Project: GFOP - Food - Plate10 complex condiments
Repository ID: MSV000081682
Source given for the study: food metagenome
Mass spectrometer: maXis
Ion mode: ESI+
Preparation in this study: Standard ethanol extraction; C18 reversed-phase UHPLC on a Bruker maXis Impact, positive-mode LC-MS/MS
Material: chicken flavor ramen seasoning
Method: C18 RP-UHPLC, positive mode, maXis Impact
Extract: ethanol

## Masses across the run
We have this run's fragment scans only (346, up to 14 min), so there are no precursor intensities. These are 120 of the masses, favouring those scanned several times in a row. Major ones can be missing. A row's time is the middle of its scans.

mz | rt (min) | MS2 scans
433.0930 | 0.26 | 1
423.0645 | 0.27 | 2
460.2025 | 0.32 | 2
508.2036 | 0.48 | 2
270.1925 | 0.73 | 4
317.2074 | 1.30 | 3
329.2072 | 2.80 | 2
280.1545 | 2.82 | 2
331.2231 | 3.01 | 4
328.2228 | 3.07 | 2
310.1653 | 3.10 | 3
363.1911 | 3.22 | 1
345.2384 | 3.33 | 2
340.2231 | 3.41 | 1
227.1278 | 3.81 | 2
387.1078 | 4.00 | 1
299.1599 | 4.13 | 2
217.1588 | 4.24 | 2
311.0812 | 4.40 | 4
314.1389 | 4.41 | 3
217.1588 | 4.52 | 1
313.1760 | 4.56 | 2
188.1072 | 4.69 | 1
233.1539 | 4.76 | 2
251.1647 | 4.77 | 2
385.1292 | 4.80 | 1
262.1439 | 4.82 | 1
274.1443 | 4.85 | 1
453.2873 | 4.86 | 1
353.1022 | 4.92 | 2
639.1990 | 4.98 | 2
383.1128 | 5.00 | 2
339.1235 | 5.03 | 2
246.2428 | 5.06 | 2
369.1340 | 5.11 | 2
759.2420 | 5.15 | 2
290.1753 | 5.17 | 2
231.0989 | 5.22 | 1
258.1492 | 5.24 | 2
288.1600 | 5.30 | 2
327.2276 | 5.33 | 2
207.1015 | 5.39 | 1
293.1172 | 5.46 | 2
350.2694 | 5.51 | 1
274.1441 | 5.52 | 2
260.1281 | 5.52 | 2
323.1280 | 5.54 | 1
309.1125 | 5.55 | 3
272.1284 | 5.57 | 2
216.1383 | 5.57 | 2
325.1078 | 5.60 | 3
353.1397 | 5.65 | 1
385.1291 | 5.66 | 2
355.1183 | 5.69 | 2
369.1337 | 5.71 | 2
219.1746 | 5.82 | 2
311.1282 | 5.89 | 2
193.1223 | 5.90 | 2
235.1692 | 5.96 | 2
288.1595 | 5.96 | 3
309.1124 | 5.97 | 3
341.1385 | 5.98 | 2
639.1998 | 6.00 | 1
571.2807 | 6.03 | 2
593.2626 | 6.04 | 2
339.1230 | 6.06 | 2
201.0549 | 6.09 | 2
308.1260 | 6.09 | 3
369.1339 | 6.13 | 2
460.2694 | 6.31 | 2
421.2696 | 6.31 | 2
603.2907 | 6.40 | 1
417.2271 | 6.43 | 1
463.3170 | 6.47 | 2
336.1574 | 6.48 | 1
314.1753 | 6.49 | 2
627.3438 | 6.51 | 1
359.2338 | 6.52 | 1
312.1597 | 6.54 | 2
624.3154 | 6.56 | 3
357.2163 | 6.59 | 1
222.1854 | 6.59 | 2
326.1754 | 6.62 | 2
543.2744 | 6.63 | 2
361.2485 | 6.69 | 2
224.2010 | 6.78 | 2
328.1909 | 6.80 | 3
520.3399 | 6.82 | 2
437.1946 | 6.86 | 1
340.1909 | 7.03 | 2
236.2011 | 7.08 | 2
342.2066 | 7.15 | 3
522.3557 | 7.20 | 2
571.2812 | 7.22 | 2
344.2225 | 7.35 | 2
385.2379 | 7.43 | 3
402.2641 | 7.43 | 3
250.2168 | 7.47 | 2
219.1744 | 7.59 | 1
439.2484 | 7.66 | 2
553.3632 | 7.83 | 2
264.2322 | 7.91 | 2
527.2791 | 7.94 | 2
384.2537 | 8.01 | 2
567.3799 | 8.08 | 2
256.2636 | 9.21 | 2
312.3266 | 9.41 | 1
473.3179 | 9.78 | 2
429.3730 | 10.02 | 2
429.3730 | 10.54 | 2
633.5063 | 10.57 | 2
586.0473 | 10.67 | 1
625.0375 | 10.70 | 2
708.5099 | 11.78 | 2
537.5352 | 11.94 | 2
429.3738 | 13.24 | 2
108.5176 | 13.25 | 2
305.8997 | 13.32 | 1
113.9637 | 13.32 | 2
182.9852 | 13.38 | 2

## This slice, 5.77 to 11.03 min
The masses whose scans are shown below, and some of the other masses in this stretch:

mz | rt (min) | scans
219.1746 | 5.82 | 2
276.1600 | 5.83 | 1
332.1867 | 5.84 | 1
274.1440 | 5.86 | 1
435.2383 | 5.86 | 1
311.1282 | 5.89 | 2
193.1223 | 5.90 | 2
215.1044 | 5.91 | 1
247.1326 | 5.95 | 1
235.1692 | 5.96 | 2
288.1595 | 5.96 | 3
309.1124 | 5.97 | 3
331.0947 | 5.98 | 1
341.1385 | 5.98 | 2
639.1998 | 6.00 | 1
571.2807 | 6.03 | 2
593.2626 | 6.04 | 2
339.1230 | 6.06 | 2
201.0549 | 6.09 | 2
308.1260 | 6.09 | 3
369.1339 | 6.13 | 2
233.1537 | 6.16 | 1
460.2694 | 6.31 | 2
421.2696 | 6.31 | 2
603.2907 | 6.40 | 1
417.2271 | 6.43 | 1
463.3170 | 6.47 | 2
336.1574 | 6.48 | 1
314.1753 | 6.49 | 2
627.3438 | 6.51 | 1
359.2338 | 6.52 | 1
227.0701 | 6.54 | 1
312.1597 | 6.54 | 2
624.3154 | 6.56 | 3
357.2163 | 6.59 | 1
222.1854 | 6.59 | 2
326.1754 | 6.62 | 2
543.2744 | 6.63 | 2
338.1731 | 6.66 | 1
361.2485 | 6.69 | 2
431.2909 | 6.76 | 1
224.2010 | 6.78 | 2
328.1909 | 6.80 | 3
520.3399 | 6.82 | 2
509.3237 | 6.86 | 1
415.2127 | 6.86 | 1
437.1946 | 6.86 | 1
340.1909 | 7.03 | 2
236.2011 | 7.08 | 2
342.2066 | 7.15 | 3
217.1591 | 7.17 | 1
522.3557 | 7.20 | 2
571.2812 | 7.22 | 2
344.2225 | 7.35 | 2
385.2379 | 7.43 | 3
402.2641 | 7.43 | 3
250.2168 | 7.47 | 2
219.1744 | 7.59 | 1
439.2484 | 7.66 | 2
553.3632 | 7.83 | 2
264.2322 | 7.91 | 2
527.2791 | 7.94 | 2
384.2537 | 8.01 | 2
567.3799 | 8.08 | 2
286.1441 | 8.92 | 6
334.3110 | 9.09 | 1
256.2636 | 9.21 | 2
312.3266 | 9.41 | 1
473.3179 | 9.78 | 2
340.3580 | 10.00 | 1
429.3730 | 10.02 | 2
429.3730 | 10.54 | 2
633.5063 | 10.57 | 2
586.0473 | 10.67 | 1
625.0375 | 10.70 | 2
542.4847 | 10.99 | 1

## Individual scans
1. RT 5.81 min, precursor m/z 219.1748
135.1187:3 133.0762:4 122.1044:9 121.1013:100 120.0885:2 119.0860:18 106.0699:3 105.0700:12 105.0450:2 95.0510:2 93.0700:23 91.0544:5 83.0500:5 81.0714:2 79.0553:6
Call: Peaks explained: 121.1013 C9H13+, 119.0860 C9H11+, 105.0700 C8H9+, 93.0700 C7H9+, 91.0544 C7H7+, 83.0500 C5H7O+. Ion formula C15H23O+; adduct and structure open. Confidence 1.00. Class: Prenol lipids.
Structure candidates for C15H22O [M+H]+, most likely first: Curlone, C=C1C=CC(C(C)CC(=O)C=C(C)C)CC1 34%; none of these 66%

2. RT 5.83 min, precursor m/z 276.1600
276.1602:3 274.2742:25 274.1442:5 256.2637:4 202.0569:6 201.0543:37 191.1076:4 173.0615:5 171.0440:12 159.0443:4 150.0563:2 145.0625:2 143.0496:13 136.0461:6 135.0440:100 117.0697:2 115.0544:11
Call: Assigned ions: 143.0496 C10H7O+, 135.0440 C8H7O2+, 115.0544 C9H7+. Ion formula C16H22NO3+; adduct and structure open. Confidence 1.00. Class: Benzodioxoles.

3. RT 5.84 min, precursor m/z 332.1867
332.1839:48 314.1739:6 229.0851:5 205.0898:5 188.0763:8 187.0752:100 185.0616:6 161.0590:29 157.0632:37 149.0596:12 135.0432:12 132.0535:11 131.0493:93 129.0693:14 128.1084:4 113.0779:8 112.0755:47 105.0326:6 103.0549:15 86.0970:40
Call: Assigned product ions: 187.0752 C12H11O2+, 131.0493 C9H7O+, 112.0755 C6H10NO+, 86.0970 C5H12N+. Ion formula C19H26NO4+; adduct and structure open. Confidence 0.99. Class: Benzodioxoles.

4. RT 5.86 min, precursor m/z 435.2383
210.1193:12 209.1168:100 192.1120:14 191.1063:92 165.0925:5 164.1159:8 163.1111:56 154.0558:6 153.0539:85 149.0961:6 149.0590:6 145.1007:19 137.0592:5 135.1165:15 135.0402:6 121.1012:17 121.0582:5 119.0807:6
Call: Fragments with one fitting formula: 149.0961 C10H13O+, 145.1007 C11H13+, 135.1165 C10H15+, 121.1012 C9H13+. No confident formula. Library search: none.

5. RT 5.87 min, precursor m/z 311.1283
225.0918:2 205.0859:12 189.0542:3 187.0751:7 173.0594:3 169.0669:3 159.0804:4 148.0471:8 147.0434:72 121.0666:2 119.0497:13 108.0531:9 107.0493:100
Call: Tentatively 5-hydroxy-1,7-bis(4-hydroxyphenyl)hepta-4,6-dien-3-one, O=C(C=C(O)C=Cc1ccc(O)cc1)CCc1ccc(O)cc1 (C19H18O4, [M+H]+). Confidence 0.70. Class: Diarylheptanoids.
Structure candidates for C19H18O4 [M+H]+, most likely first: 5-hydroxy-1,7-bis(4-hydroxyphenyl)hepta-4,6-dien-3-one, O=C(C=C(O)C=Cc1ccc(O)cc1)CCc1ccc(O)cc1 70%; O=C1C=C(c2ccc(O)cc2)OC(CCc2ccc(O)cc2)C1 5%; none of these 25%

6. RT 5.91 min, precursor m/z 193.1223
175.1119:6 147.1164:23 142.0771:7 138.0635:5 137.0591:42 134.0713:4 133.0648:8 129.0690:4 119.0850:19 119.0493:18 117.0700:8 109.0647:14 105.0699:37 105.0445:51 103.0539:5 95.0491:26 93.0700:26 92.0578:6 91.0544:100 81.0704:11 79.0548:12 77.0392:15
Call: Precursor loses CH2O2 to 147.1164, C4H8 to 137.0591. Peaks explained: 137.0591 C8H9O2+, 105.0699 C8H9+, 91.0544 C7H7+. Tentatively Senkyunolide A, CCCCC1OC(=O)C2=C1CCC=C2 (C12H16O2, [M+H]+). Confidence 0.57.
Structure candidates for C12H16O2 [M+H]+, most likely first: Senkyunolide A, CCCCC1OC(=O)C2=C1CCC=C2 57%; 3-butan-2-yl-4,5-dihydro-3H-2-benzofuran-1-one, CCC(C)C1OC(=O)C2=C1CCC=C2 5%; none of these 38%

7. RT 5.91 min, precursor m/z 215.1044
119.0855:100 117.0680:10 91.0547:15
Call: Elutes with scan 6, and together they fit one molecule, C12H16O2, as [M+H]+ there and [M+Na]+ here. The ion is then C12H16NaO2+.
Structure candidates for C12H16O2 [M+Na]+, most likely first: Dimethylbenzylcarbinyl acetate, CC(=O)OC(C)(C)Cc1ccccc1 39%; CC(=O)C(O)C(C)(C)c1ccccc1 (in silico) 3%; none of these 58%

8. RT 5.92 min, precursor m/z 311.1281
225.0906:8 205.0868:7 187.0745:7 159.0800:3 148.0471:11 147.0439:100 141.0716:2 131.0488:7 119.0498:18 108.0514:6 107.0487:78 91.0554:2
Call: Fragment formulas: 147.0439 C9H7O2+, 119.0498 C8H7O+, 107.0487 C7H7O+. Tentatively 5-hydroxy-1,7-bis(4-hydroxyphenyl)hepta-4,6-dien-3-one, O=C(C=C(O)C=Cc1ccc(O)cc1)CCc1ccc(O)cc1 (C19H18O4, [M+H]+). Confidence 0.69. Class: Diarylheptanoids.
Structure candidates for C19H18O4 [M+H]+, most likely first: 5-hydroxy-1,7-bis(4-hydroxyphenyl)hepta-4,6-dien-3-one, O=C(C=C(O)C=Cc1ccc(O)cc1)CCc1ccc(O)cc1 69%; O=C1C=C(c2ccc(O)cc2)OC(CCc2ccc(O)cc2)C1 5%; none of these 26%

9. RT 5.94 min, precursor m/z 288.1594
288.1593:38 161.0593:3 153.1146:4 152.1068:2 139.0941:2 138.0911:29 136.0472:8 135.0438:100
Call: Marker ions: 135.0438 methylenedioxybenzyl or methoxybenzoyl. [M+H]+ of Piperanine (C17H21NO3); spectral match. O=C(C=CCCc1ccc2c(c1)OCO2)N1CCCCC1. (Organoheterocyclic compounds > Benzodioxoles)

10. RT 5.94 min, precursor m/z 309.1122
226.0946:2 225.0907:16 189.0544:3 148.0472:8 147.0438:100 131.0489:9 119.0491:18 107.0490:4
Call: Fragments: 147.0438 C9H7O2+, 119.0491 C8H7O+. [M+H]+, C19H16O4, C(=Cc1ccc(O)cc1)C(=O)CC(=O)C=Cc1ccc(O)cc1, Bisdemethoxycurcumin [level 2] Could also be 5-hydroxy-1,7-bis(4-hydroxyphenyl)hepta-1,4,6-trien-3-one (O=C(C=Cc1ccc(O)cc1)C=C(O)C=Cc1ccc(O)cc1). Compound class: Diarylheptanoids.

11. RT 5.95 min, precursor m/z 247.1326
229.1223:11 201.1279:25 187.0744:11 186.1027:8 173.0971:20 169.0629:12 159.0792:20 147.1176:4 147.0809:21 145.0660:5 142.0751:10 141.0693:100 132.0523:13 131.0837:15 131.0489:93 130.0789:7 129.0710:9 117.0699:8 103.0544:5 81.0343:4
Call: Peaks explained: 201.1279 C14H17O+, 147.0809 C10H11O+, 141.0693 C11H9+, 131.0489 C9H7O+. Ion formula C15H19O3+; adduct and structure open. Confidence 0.94.

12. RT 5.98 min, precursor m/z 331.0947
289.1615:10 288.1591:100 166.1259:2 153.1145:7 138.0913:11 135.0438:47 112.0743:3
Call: Elutes with scan 10, and together they fit one molecule, C19H16O4, as [M+H]+ there and [M+Na]+ here. That would make the ion C19H16NaO4+.

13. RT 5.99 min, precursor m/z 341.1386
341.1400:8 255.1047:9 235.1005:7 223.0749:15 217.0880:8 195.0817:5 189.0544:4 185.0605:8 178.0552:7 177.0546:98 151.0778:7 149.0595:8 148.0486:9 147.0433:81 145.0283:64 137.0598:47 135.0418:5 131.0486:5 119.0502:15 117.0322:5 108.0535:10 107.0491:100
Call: Tentatively COc1cc(C=CC(=O)CC(=O)CCc2ccc(O)cc2)ccc1O (C20H20O5, [M+H]+). Confidence 0.53. Class: Diarylheptanoids.
Structure candidates for C20H20O5 [M+H]+, most likely first: COc1cc(C=CC(=O)CC(=O)CCc2ccc(O)cc2)ccc1O 53%; none of these 47%

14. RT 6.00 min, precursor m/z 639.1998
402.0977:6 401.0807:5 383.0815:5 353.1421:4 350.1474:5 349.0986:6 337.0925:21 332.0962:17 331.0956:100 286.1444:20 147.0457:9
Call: Comes out with scan 10, and the two masses fit one molecule, C19H16O4, as [M+H]+ there and [2M+Na]+ here. [2M+Na]+ of C19H16O4, probably Bisdemethoxycurcumin, O=C(C=Cc1ccc(O)cc1)CC(=O)C=Cc1ccc(O)cc1. Confidence 0.86. Class: Diarylheptanoids. Another ion of the same compound would help confirm this.

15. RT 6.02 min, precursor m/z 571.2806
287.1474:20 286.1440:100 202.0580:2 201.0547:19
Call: Fragments: 286.1440 C17H20NO3+, 201.0547 C12H9O3+. Ion formula C34H39N2O6+; adduct and structure open. Confidence 1.00. Class: Benzodioxoles.

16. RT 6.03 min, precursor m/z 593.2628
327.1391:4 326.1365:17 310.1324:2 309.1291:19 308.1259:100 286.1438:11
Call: Fragment formulas: 326.1365 C17H21NNaO4+, 308.1259 C17H19NNaO3+, 286.1438 C17H20NO3+. Ion formula C34H38N2NaO6+; adduct and structure open. Confidence 0.96.

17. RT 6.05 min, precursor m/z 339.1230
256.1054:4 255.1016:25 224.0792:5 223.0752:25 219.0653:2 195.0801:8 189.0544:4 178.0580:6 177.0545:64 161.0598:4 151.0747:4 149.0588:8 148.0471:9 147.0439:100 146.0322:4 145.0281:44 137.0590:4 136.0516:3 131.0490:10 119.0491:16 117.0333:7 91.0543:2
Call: Characteristic ions: 177.0545 feruloyl acylium, 147.0439 coumaroyl acylium. C20H18O5, seen as [M+H]+. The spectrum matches Demethoxycurcumin, c1c(C=CC(=O)CC(=O)C=Cc2ccc(O)cc2)ccc(O)c1OC (MSI level 2). Stereochemistry is not determined. Belongs to Diarylheptanoids.

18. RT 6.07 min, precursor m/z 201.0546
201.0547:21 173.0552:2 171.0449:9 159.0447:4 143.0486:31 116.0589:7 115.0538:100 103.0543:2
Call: Assigned ions: 143.0486 C10H7O+, 115.0538 C9H7+. Ion formula C12H9O3+; adduct and structure open. Confidence 1.00. Class: Benzodioxoles.

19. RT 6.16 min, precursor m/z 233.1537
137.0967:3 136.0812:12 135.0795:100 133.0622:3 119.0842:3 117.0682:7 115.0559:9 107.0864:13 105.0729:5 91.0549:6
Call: Tentative composition C15H21O2+. This spectrum alone may not be enough to confirm it. Confidence 0.83.
Structure candidates for C15H20O2 [M+H]+, most likely first: CC(C)=CC(=O)CC(C)c1ccc(C)cc1O 6%; Turmeronol A, CC(C)=CC(=O)CC(C)c1ccc(C)c(O)c1 4%; none of these 90%

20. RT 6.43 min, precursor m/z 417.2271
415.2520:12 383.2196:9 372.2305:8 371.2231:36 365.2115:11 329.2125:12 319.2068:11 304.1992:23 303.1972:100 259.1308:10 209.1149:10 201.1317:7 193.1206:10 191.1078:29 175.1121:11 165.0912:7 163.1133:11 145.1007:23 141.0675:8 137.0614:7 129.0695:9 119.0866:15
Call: Fragment formulas: 175.1121 C12H15O+, 145.1007 C11H13+, 129.0695 C10H9+. Ion formula C24H33O6+; adduct and structure open.

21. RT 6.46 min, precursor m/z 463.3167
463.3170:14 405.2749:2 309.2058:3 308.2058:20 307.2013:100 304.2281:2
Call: Formula candidates: C26H43N2O5+ 0.67. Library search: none.

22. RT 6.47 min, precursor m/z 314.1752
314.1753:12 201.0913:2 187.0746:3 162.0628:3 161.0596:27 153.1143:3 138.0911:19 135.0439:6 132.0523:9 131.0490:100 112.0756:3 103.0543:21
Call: Assigned ions: 161.0596 C10H9O2+, 138.0911 C8H12NO+, 131.0490 C9H7O+, 103.0543 C8H7+. Ion formula C19H24NO3+; adduct and structure open. Confidence 1.00. Class: Benzodioxoles.

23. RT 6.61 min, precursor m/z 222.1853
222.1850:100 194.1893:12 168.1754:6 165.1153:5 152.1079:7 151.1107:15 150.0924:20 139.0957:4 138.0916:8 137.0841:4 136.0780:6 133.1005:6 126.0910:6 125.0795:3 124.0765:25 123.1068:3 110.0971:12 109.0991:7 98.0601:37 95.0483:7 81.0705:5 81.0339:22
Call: Precursor loses CO to 194.1893. Fragments: 124.0765 C7H10NO+, 98.0601 C5H8NO+. Likely the lipid FA 10:2 amide of pyrrolidine (C14H23NO, [M+H]+). Confidence 0.82.

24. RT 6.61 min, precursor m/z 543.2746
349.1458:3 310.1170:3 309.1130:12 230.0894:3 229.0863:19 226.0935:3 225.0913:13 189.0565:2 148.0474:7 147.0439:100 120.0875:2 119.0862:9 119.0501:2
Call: Assigned ions: 309.1130 C19H17O4+, 229.0863 C14H13O3+, 225.0913 C15H13O2+, 147.0439 C9H7O2+. [M+H]+ of C34H38O6, probably Didemethoxybisabolocurcumin Ether, CC(C)=CC(=O)CC(C)C1CC(O)C(C)=CC1Oc1ccc(C=CC(O)=CC(=O)C=Cc2ccc(O)cc2)cc1. Confidence 0.75. Class: Diarylheptanoids.
Structure candidates for C34H38O6 [M+H]+, most likely first: Didemethoxybisabolocurcumin Ether, CC(C)=CC(=O)CC(C)C1CC(O)C(C)=CC1Oc1ccc(C=CC(O)=CC(=O)C=Cc2ccc(O)cc2)cc1 75%; none of these 25%

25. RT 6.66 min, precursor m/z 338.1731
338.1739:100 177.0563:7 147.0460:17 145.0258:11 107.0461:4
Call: Peaks explained: 145.0258 C7H6NaO2+, 107.0461 C5H8NaO+. Tentative composition C19H25NNaO3+. Confidence 0.74.

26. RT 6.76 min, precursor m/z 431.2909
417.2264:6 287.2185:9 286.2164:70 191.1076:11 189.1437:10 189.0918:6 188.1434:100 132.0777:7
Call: Fragments: 286.2164 C19H28NO+, 189.0918 C12H13O2+, 188.1434 C13H18N+. Tentative composition C25H39N2O4+. Confidence 0.72.

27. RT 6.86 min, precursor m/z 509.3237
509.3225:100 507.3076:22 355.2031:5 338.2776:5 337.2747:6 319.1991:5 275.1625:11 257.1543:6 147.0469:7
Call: Assigned product ions: 337.2747 C21H37O3+, 275.1625 C15H24NaO3+, 257.1543 C17H21O2+. Tentative composition C30H46NaO5+.

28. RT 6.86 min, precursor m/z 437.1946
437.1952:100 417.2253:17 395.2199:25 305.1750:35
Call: Tentative composition C24H30NaO6+.

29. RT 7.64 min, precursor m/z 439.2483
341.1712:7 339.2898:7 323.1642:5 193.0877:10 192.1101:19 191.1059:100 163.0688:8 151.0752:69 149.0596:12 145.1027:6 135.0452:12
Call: Peaks explained: 323.1642 C21H23O3+, 191.1059 C12H15O2+, 151.0752 C9H11O2+, 149.0596 C9H9O2+. Tentative composition C27H35O5+. Confidence 0.62.

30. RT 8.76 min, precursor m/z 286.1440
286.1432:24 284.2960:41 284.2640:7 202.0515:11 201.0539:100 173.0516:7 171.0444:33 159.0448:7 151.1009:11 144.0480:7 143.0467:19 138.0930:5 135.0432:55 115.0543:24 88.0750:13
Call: Peaks explained: 201.0539 C12H9O3+, 171.0444 C11H7O2+, 135.0432 C8H7O2+. [M+H]+ of C17H19NO3, probably Piperine, O=C(C=CC=Cc1ccc2c(c1)OCO2)N1CCCCC1. Confidence 0.90. Class: Benzodioxoles.
Structure candidates for C17H19NO3 [M+H]+, most likely first: Piperine, O=C(C=CC=Cc1ccc2c(c1)OCO2)N1CCCCC1 90%; none of these 10%

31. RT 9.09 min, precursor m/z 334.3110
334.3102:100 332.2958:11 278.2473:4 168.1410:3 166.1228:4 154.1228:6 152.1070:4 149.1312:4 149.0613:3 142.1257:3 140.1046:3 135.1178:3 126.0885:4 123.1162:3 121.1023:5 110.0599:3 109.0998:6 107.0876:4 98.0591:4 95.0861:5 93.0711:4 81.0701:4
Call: Precursor loses C4H8 to 278.2473. Ion formula C22H40NO+; adduct and structure open. This scan alone may not settle the call.

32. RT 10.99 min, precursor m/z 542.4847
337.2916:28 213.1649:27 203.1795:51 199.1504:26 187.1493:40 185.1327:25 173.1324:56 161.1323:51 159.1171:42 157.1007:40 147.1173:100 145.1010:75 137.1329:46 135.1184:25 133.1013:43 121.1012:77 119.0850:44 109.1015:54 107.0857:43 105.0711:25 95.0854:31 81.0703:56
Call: Fragments with one fitting formula: 173.1324 C13H17+, 147.1173 C11H15+, 145.1010 C11H13+, 121.1012 C9H13+, 81.0703 C6H9+. No confident formula. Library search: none.

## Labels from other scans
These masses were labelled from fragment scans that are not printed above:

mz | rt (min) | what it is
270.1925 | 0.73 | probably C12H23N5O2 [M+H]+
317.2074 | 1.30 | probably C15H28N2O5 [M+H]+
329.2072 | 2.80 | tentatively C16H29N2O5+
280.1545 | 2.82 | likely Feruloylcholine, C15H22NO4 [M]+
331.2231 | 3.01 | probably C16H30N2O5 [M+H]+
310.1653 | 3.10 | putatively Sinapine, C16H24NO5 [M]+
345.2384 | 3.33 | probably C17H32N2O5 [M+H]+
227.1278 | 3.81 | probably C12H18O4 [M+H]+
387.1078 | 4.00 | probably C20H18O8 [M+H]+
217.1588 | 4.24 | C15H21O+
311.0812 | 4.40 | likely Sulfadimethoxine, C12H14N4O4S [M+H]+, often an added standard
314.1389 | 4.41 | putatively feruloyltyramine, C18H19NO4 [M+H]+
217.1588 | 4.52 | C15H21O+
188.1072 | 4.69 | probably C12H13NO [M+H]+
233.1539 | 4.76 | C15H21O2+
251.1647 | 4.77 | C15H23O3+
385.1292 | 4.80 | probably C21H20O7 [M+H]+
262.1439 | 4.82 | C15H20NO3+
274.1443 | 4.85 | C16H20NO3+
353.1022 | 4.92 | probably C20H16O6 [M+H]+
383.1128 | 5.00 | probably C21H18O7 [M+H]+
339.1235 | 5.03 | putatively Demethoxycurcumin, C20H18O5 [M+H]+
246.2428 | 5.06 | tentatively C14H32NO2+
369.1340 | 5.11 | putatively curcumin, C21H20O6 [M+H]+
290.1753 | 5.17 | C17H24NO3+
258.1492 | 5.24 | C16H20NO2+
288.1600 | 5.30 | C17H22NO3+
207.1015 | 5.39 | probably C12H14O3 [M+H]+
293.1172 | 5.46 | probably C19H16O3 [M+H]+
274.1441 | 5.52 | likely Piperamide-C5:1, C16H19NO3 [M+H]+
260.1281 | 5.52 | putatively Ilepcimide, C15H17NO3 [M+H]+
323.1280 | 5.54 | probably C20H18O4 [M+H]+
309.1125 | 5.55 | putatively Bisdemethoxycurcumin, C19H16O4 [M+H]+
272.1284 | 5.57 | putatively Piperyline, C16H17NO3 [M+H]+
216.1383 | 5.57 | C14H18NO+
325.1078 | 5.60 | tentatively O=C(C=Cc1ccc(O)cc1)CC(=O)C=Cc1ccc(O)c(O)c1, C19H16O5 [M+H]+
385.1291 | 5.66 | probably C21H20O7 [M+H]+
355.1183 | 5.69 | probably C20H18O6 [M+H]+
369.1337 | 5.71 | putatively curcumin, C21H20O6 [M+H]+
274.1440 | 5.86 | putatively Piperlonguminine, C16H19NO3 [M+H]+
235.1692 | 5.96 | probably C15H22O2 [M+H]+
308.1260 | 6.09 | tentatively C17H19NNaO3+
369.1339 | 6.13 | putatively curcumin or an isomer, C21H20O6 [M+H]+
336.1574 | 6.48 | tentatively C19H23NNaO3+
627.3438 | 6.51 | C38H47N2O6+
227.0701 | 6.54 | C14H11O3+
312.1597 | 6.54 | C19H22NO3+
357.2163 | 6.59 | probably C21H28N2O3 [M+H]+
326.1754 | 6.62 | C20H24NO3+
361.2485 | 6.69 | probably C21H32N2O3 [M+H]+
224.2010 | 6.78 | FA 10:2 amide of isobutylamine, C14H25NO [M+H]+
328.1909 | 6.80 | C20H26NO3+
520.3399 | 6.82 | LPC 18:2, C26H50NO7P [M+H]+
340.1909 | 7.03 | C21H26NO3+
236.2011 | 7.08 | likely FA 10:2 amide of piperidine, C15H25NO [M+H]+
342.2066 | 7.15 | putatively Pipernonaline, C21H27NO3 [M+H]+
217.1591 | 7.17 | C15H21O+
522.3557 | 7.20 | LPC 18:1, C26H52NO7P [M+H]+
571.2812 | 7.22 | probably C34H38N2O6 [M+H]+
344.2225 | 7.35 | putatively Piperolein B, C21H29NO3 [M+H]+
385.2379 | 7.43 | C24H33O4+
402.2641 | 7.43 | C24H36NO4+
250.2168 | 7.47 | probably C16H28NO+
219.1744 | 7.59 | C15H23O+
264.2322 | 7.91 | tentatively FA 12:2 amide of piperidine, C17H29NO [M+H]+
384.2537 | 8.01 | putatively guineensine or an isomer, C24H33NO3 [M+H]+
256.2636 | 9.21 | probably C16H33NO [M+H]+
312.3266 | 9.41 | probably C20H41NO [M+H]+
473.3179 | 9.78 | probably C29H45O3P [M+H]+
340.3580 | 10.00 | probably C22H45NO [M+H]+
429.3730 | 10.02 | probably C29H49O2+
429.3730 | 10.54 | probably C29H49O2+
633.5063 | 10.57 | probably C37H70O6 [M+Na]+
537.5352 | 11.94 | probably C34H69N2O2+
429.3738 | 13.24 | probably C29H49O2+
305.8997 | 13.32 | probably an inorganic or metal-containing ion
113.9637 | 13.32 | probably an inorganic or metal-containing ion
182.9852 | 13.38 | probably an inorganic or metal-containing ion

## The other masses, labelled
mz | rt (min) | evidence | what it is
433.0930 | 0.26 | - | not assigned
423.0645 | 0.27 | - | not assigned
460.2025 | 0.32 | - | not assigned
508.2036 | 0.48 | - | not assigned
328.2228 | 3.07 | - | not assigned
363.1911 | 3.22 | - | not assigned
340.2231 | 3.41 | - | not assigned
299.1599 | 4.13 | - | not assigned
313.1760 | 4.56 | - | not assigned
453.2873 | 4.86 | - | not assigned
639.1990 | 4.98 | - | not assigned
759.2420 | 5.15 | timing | probably [2M+Na]+ of the molecule that gives 369.1340 (putatively curcumin)
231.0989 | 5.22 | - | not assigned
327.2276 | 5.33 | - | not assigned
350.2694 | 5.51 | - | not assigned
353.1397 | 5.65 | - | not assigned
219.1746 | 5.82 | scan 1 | C15H23O+
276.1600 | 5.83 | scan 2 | C16H22NO3+
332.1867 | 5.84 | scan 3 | C19H26NO4+
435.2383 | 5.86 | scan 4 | not assigned
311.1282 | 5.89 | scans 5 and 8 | tentatively 5-hydroxy-1,7-bis(4-hydroxyphenyl)hepta-4,6-dien-3-one, C19H18O4 [M+H]+
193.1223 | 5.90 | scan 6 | tentatively Senkyunolide A, C12H16O2 [M+H]+
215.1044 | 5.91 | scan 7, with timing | probably [M+Na]+ of the molecule that gives 193.1223 (tentatively Senkyunolide A)
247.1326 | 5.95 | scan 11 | C15H19O3+
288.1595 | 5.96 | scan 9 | putatively Piperanine, C17H21NO3 [M+H]+
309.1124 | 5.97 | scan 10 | putatively Bisdemethoxycurcumin or an isomer, C19H16O4 [M+H]+
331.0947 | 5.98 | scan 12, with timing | probably [M+Na]+ of the molecule that gives 309.1124 (putatively Bisdemethoxycurcumin or an isomer)
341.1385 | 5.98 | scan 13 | tentatively COc1cc(C=CC(=O)CC(=O)CCc2ccc(O)cc2)ccc1O, C20H20O5 [M+H]+
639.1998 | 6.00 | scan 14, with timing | probably [2M+Na]+ of the molecule that gives 309.1124 (putatively Bisdemethoxycurcumin or an isomer)
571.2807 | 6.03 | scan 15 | C34H39N2O6+
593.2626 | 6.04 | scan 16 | C34H38N2NaO6+
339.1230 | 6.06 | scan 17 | putatively Demethoxycurcumin, C20H18O5 [M+H]+
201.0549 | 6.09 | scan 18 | C12H9O3+
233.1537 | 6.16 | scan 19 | tentatively C15H21O2+
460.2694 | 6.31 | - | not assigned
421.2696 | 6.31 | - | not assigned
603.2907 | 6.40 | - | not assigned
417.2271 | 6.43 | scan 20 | probably C24H33O6+
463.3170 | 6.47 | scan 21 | not assigned
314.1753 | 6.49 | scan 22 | C19H24NO3+
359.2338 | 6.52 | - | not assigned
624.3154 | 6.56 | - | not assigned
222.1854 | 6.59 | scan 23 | likely FA 10:2 amide of pyrrolidine, C14H23NO [M+H]+
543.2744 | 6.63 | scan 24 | likely Didemethoxybisabolocurcumin Ether, C34H38O6 [M+H]+
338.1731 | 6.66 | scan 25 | tentatively C19H25NNaO3+
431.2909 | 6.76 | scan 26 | tentatively C25H39N2O4+
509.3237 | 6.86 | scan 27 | tentatively C30H46NaO5+
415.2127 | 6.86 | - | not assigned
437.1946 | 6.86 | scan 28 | tentatively C24H30NaO6+
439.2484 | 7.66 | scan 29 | tentatively C27H35O5+
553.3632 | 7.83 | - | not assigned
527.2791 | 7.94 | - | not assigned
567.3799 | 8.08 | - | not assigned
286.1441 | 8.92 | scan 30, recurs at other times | likely Piperine, C17H19NO3 [M+H]+ (perhaps background, or a peak's tail)
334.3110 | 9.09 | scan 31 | probably C22H40NO+
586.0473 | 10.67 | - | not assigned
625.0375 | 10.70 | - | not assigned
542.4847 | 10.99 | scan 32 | not assigned
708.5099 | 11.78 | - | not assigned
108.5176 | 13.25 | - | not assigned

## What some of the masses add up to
- At 5.11 min, 2 masses probably come from one molecule, putatively curcumin (C21H20O6): 369.1340 [M+H]+ and 759.2420 [2M+Na]+.
- At 5.90 min, 2 masses probably come from one molecule, tentatively Senkyunolide A (C12H16O2): 193.1223 [M+H]+ and 215.1044 [M+Na]+.
- At 5.97 min, 3 masses probably come from one molecule, putatively Bisdemethoxycurcumin or an isomer (C19H16O4): 309.1124 [M+H]+, 331.0947 [M+Na]+ and 639.1998 [2M+Na]+.